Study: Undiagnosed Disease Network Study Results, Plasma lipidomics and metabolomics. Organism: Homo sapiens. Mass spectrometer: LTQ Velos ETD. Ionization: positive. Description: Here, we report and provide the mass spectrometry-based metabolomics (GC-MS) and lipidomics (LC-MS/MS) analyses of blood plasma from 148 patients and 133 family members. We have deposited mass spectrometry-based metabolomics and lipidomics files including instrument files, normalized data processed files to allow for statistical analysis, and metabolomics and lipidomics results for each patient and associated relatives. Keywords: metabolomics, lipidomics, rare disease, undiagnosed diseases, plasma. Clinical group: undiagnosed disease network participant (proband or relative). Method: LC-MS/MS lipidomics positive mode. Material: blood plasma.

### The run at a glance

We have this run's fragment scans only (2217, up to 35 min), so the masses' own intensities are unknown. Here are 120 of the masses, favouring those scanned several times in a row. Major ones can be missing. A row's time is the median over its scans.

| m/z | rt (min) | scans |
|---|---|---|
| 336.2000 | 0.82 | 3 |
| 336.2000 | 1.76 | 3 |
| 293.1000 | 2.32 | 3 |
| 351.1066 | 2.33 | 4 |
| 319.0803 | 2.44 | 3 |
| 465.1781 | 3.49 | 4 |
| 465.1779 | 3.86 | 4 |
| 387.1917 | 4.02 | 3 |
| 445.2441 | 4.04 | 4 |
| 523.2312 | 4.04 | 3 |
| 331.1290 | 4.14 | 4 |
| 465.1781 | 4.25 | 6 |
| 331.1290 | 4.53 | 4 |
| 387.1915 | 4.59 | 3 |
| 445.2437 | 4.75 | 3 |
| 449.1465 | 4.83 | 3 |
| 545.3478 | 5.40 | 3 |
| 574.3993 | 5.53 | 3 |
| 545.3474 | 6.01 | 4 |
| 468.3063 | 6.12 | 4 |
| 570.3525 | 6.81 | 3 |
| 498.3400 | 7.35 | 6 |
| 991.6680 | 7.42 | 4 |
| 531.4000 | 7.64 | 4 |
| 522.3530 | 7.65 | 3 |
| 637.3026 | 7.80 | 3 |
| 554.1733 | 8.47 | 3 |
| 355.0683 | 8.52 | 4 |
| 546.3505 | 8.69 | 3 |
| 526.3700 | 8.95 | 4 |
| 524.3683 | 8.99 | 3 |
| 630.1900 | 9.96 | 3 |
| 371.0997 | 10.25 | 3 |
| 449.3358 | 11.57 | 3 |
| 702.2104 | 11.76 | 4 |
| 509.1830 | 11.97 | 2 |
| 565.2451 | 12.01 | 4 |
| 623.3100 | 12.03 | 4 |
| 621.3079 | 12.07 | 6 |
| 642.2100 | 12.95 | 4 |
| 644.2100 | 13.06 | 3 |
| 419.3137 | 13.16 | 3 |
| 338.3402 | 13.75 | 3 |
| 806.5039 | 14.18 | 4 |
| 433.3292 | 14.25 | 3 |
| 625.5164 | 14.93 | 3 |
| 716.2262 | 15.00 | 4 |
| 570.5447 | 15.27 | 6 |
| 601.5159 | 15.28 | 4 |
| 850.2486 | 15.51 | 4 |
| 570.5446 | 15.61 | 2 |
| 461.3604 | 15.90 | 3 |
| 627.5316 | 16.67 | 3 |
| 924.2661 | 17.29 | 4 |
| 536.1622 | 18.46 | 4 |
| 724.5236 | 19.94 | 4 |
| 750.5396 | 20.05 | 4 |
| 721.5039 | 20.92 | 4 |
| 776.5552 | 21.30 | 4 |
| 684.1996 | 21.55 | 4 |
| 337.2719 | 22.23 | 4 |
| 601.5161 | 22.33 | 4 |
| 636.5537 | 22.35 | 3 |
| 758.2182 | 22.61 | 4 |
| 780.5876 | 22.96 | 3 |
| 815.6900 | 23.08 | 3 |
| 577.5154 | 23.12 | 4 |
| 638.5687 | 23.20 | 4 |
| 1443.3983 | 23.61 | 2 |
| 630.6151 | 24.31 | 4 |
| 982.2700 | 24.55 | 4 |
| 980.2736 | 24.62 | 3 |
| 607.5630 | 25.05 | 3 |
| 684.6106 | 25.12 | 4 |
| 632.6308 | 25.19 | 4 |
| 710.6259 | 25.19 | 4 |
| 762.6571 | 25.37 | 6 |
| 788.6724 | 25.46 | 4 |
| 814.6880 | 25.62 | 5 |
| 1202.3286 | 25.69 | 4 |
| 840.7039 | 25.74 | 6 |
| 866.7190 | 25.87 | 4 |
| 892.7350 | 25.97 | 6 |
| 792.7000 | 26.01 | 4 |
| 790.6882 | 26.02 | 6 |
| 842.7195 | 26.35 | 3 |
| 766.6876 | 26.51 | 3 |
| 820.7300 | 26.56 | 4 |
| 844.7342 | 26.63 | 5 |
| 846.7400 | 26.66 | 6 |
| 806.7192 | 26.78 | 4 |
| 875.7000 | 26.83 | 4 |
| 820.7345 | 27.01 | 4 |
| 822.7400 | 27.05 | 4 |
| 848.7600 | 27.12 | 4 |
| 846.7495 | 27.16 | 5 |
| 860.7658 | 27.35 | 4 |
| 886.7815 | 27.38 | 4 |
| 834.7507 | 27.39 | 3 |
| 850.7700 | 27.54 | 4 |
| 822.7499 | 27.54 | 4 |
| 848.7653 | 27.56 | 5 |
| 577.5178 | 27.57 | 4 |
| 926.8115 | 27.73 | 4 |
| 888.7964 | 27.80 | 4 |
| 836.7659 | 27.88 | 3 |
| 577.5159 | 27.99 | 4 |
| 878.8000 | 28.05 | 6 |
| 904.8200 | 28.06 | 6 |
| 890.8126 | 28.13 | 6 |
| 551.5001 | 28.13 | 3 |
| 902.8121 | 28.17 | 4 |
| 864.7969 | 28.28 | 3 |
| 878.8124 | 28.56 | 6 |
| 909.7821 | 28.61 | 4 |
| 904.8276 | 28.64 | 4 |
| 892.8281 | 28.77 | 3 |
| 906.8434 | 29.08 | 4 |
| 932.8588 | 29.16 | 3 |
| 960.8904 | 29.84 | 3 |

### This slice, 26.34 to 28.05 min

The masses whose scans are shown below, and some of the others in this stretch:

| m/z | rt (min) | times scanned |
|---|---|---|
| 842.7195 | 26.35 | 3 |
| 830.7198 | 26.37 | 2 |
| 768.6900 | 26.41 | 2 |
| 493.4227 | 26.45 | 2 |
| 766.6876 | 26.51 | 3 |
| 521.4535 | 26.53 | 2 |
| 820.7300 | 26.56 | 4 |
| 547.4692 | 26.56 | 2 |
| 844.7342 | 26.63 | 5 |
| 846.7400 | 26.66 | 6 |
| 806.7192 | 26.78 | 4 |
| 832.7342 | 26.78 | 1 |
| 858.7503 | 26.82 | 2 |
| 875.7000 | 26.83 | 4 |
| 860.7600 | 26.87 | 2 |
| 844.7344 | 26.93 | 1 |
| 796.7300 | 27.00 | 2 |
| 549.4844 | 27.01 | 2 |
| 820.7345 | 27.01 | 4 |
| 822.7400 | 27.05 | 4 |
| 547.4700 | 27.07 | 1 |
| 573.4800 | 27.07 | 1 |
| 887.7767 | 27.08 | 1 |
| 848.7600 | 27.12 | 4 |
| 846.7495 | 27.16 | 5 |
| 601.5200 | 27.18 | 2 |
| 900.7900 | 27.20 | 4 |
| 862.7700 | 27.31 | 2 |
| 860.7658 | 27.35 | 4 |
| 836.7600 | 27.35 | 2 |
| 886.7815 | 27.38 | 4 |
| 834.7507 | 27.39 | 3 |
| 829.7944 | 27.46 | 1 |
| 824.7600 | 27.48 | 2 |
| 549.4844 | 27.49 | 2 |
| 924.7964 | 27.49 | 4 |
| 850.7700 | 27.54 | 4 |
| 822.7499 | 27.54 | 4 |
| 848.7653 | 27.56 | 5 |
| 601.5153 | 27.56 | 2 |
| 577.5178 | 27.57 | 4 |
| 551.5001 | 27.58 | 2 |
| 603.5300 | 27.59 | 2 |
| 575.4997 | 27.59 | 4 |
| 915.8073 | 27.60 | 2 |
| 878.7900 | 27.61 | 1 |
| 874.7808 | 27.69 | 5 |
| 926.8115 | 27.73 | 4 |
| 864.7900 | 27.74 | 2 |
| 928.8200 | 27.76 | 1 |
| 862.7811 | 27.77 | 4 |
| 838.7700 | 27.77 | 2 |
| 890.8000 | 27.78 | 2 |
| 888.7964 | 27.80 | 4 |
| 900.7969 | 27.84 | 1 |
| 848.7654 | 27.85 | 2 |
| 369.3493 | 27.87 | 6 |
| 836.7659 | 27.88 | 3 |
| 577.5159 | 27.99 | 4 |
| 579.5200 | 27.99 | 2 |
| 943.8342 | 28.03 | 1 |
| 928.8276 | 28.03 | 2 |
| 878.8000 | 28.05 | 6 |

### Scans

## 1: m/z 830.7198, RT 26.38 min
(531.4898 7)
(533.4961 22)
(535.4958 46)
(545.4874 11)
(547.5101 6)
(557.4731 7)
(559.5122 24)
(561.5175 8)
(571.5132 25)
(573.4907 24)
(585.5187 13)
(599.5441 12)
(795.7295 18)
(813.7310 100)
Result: Best ion formula, uncertain: C52H96NO6+.

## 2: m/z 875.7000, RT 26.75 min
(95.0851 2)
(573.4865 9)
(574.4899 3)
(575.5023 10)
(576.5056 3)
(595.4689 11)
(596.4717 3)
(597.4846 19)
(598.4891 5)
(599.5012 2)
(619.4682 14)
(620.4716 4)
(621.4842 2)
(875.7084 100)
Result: By mass alone: 95.0851 C7H11+.

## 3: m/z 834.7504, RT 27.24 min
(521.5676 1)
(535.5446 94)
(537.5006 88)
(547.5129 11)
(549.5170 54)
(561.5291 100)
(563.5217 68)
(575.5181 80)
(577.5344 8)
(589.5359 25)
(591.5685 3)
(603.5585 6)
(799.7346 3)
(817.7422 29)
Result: Best ion formula, uncertain: C52H100NO6+. This scan alone may not settle the call.

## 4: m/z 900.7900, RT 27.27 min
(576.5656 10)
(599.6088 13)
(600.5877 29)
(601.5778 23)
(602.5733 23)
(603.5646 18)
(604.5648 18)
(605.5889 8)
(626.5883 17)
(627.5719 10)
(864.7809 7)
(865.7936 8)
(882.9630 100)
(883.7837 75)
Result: Best ion formula, uncertain: C57H104NO6+. The selected precursor is its M+2 isotope peak.

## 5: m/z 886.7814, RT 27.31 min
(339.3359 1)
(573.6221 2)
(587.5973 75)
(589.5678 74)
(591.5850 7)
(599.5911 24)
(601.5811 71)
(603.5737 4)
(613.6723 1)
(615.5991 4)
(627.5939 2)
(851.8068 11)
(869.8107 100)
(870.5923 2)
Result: Best ion formula, uncertain: C56H104NO6+. This scan alone may not settle the call.

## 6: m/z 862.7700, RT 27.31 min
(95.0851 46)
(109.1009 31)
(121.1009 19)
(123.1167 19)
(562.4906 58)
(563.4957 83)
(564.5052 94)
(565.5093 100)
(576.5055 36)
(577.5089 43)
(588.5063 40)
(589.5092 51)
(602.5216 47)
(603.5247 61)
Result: Best ion formula, uncertain: C54H102NO6+. The selected precursor is its M+2 isotope peak.

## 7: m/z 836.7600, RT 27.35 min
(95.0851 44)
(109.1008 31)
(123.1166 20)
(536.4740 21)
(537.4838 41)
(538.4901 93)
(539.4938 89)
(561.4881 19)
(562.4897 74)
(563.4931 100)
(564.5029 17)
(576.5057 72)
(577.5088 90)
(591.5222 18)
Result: By mass alone: 123.1166 C9H15+, 109.1008 C8H13+, 95.0851 C7H11+.

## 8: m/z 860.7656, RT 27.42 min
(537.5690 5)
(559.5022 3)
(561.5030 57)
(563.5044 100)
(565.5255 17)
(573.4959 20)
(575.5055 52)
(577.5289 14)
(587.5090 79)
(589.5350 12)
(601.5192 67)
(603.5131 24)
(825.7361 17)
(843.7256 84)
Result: Ion formula C54H102NO6+; adduct and structure open.

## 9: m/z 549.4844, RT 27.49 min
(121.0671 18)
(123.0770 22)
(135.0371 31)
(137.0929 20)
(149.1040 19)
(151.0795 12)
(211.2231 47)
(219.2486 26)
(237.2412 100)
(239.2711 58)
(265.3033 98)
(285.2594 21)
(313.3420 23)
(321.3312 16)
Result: Ion formula C35H65O4+; adduct and structure open. This scan alone may not settle the call.

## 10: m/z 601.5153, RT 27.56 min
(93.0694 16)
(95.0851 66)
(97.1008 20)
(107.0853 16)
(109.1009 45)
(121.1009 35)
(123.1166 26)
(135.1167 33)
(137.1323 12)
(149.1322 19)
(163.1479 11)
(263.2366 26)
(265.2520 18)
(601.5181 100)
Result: Best ion formula, uncertain: C39H69O4+.
Peak formulas, by exact mass:
93.0694 C7H9+
95.0851 C7H11+
97.1008 C7H13+
107.0853 C8H11+
109.1009 C8H13+
121.1009 C9H13+
123.1166 C9H15+
135.1167 C10H15+
137.1323 C10H17+
149.1322 C11H17+
163.1479 C12H19+
263.2366 C18H31O+
265.2520 C18H33O+
601.5181 precursor

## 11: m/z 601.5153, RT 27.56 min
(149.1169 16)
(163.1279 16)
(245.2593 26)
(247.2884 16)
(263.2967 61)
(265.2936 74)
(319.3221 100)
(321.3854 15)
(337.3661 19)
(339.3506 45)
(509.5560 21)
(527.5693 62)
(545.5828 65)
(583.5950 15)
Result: Best ion formula, uncertain: C39H69O4+. This scan alone may not settle the call. Much of the strong signal is not assigned to this ion.

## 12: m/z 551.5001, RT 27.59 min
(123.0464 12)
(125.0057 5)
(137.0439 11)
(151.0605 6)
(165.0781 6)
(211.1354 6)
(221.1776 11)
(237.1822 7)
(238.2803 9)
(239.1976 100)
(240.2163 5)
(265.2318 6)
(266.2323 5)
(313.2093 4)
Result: Ion formula C35H67O4+; adduct and structure open. This scan alone may not settle the call.

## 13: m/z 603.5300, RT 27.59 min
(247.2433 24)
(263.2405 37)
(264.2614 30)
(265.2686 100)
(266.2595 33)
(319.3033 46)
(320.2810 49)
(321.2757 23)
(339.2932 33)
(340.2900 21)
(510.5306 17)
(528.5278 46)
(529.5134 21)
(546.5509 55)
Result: Best ion formula, uncertain: C39H71O4+. This scan alone may not settle the call.

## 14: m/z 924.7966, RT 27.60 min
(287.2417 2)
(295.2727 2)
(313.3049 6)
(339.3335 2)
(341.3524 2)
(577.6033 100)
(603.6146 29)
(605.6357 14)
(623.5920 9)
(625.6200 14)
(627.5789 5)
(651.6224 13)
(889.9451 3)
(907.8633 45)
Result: Ion formula C59H106NO6+; adduct and structure open. This scan alone may not settle the call.

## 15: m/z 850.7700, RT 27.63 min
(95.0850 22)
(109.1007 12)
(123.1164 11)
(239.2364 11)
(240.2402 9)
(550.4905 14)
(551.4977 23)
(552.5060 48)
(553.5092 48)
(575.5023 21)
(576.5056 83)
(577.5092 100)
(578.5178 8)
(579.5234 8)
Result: Best ion formula, uncertain: C53H102NO6+. The selected precursor is its M+2 isotope peak.

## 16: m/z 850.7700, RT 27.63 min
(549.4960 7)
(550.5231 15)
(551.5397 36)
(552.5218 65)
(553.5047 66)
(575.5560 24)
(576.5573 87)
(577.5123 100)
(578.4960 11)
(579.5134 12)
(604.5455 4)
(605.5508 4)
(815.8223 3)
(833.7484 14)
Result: Best ion formula, uncertain: C53H102NO6+. The selected precursor is its M+2 isotope peak.

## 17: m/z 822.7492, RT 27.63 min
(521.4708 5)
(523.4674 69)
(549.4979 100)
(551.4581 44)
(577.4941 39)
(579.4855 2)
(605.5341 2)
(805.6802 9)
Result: Best ion formula, uncertain: C51H100NO6+.

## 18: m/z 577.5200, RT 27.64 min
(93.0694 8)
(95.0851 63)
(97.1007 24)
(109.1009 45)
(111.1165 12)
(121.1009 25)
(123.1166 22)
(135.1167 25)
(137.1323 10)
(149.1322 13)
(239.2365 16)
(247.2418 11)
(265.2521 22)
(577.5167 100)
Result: By mass alone: 149.1322 C11H17+, 137.1323 C10H17+, 135.1167 C10H15+, 123.1166 C9H15+, 121.1009 C9H13+, 111.1165 C8H15+, 109.1009 C8H13+, 97.1007 C7H13+, 95.0851 C7H11+, 93.0694 C7H9+.

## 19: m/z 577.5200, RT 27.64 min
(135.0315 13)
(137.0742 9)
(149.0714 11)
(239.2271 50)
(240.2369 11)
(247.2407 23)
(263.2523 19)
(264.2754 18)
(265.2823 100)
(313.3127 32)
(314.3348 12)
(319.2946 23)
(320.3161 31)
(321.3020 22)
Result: Unassigned.

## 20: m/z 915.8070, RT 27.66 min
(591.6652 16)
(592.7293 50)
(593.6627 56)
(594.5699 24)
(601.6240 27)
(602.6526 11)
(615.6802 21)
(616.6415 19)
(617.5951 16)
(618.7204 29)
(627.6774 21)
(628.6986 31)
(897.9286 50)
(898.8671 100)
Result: Best ion formula, uncertain: C57H107N2O6+. Another ion of the same compound would help confirm this.

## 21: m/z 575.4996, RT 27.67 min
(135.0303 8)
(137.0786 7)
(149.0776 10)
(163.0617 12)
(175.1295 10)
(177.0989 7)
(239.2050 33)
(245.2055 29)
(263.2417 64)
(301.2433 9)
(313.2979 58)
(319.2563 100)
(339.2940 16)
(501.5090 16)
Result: Ion formula C37H67O4+; adduct and structure open. This scan alone may not settle the call. Much of the strong signal is not assigned to this ion.

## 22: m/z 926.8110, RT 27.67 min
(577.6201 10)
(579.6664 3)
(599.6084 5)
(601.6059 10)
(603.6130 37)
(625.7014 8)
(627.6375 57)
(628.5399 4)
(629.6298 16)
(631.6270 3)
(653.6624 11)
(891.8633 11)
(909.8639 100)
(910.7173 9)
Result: Best ion formula, uncertain: C59H108NO6+.

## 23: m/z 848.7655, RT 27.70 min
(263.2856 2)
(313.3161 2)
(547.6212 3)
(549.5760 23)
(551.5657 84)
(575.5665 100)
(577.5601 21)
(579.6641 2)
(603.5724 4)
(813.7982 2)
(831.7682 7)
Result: Best ion formula, uncertain: C53H102NO6+. This scan alone may not settle the call.

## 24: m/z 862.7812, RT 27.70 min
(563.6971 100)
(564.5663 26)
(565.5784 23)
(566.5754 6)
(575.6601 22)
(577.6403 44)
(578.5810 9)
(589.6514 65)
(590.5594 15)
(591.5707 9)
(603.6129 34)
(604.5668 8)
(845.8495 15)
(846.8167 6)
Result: Best ion formula, uncertain: C54H104NO6+.

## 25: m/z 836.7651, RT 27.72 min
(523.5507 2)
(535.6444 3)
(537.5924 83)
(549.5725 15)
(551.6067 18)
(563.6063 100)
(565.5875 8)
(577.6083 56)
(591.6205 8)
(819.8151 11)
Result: Best ion formula, uncertain: C52H102NO6+. This scan alone may not settle the call.

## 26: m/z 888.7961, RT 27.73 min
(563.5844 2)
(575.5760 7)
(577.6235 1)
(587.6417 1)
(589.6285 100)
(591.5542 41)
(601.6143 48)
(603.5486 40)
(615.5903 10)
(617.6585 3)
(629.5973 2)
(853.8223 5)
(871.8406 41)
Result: Best ion formula, uncertain: C56H106NO6+.
Peak formulas, by exact mass:
575.5760 C39H75O2+
589.6285 C41H81O+
615.5903 C38H79O5+

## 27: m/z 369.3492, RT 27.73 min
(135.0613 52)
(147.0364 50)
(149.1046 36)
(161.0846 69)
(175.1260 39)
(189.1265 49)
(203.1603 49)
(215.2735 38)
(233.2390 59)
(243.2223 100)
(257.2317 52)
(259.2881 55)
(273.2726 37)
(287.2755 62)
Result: Best ion formula, uncertain: C27H45+. This scan alone may not settle the call. Much of the strong signal is not assigned to this ion.

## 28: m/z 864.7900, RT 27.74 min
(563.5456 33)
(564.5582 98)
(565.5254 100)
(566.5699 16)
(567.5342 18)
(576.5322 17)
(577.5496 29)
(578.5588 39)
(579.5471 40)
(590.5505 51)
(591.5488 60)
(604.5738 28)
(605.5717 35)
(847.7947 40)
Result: Best ion formula, uncertain: C54H104NO6+. The selected precursor is its M+2 isotope peak.

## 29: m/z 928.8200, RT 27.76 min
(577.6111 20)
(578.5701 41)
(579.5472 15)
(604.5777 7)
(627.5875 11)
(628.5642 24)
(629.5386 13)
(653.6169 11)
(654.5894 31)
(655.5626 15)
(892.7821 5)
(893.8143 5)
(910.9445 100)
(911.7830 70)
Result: Best ion formula, uncertain: C59H108NO6+. The selected precursor is its M+2 isotope peak.

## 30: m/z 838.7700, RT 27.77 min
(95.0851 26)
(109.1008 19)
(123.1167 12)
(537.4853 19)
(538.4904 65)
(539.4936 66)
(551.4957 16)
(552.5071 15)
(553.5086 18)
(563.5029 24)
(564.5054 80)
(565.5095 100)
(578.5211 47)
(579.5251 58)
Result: By mass alone: 123.1167 C9H15+, 109.1008 C8H13+, 95.0851 C7H11+.

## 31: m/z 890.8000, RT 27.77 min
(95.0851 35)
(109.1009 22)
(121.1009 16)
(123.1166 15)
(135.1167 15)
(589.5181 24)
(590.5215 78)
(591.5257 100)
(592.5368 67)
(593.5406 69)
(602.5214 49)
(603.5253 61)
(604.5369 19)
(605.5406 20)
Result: By mass alone: 135.1167 C10H15+, 123.1166 C9H15+, 121.1009 C9H13+, 109.1009 C8H13+, 95.0851 C7H11+.

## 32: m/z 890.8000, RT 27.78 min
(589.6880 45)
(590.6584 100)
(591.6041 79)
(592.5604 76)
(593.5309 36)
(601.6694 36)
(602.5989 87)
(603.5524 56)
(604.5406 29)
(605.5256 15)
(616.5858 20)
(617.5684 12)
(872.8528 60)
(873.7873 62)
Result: Best ion formula, uncertain: C56H106NO6+. The selected precursor is its M+2 isotope peak.

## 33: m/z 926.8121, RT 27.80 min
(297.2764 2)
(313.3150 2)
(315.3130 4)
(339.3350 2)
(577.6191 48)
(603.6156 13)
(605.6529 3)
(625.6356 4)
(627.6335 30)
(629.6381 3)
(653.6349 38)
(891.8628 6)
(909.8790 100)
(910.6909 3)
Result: Best ion formula, uncertain: C59H108NO6+.

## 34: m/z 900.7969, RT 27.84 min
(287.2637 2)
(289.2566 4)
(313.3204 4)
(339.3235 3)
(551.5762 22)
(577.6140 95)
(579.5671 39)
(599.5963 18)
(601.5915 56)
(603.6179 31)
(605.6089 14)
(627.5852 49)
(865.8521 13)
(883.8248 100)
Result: Best ion formula, uncertain: C57H106NO6+.

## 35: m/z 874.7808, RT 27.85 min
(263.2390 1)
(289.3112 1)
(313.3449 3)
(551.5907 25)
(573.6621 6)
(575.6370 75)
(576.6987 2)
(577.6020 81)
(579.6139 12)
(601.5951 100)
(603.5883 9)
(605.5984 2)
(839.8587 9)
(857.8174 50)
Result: Best ion formula, uncertain: C55H104NO6+.

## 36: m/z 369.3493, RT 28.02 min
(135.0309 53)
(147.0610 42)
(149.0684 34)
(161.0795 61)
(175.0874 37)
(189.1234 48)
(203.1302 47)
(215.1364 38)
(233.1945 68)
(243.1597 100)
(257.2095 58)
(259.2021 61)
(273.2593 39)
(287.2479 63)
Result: Ion formula C27H45+; adduct and structure open. This scan alone may not settle the call. Much of the strong signal is not assigned to this ion.

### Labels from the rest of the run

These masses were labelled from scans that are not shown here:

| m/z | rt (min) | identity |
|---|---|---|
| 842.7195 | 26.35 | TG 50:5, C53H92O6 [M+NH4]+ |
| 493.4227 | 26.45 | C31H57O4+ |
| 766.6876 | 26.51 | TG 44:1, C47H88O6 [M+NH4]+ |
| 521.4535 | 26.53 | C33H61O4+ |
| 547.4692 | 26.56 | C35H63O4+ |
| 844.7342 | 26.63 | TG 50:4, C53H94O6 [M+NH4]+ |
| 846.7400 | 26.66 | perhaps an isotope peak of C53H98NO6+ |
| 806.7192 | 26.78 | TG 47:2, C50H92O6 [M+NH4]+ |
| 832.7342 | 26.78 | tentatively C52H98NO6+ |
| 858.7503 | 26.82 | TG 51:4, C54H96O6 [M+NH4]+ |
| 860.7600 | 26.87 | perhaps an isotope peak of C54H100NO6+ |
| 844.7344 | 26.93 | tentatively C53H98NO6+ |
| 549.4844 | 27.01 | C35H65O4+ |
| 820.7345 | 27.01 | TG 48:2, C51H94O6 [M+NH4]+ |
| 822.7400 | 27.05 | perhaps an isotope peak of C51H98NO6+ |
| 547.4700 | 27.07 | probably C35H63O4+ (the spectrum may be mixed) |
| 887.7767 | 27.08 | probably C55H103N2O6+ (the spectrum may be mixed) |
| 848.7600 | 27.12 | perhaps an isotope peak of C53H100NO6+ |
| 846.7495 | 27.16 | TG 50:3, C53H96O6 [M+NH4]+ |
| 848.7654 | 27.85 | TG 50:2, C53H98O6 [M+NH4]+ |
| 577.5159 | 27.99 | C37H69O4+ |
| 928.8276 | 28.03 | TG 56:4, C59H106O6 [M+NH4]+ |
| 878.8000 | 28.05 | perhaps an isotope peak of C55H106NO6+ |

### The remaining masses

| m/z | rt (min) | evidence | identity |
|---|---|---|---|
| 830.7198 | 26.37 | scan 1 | tentatively C52H96NO6+ |
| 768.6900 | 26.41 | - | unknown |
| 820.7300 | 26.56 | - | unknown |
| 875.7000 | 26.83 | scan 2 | unknown |
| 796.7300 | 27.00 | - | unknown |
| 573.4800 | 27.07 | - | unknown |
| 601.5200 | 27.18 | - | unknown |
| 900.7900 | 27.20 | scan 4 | perhaps an isotope peak of C57H104NO6+ |
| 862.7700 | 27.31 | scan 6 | perhaps an isotope peak of C54H102NO6+ |
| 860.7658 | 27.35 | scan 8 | probably C54H102NO6+ |
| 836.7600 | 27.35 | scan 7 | unknown |
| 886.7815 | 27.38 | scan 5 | tentatively C56H104NO6+ |
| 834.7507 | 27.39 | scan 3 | tentatively C52H100NO6+ |
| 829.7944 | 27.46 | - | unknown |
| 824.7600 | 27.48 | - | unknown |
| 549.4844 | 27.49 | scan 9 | probably C35H65O4+ |
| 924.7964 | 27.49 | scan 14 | probably C59H106NO6+ |
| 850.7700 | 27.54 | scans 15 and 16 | perhaps an isotope peak of C53H102NO6+ |
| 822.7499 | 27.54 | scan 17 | tentatively C51H100NO6+ |
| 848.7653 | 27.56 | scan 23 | tentatively C53H102NO6+ |
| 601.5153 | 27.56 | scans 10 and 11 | tentatively C39H69O4+ |
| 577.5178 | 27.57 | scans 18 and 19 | unknown |
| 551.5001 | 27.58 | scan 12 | probably C35H67O4+ |
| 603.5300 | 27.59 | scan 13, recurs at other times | tentatively C39H71O4+ (perhaps background, or a peak's tail) |
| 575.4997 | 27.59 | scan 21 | probably C37H67O4+ (the spectrum may be mixed) |
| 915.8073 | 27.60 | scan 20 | tentatively C57H107N2O6+ |
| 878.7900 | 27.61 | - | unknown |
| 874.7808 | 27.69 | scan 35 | tentatively C55H104NO6+ |
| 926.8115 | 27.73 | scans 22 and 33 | tentatively C59H108NO6+ |
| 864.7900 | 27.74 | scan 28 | perhaps an isotope peak of C54H104NO6+ |
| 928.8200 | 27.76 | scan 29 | perhaps an isotope peak of C59H108NO6+ |
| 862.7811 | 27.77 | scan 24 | tentatively C54H104NO6+ |
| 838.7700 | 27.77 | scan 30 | unknown |
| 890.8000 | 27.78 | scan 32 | perhaps an isotope peak of C56H106NO6+ |
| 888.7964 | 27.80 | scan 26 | tentatively C56H106NO6+ |
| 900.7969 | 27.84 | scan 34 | tentatively C57H106NO6+ |
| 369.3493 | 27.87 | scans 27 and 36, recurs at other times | tentatively C27H45+ (the spectrum may be mixed) (perhaps background, or a peak's tail) |
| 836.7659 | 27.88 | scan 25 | tentatively C52H102NO6+ |
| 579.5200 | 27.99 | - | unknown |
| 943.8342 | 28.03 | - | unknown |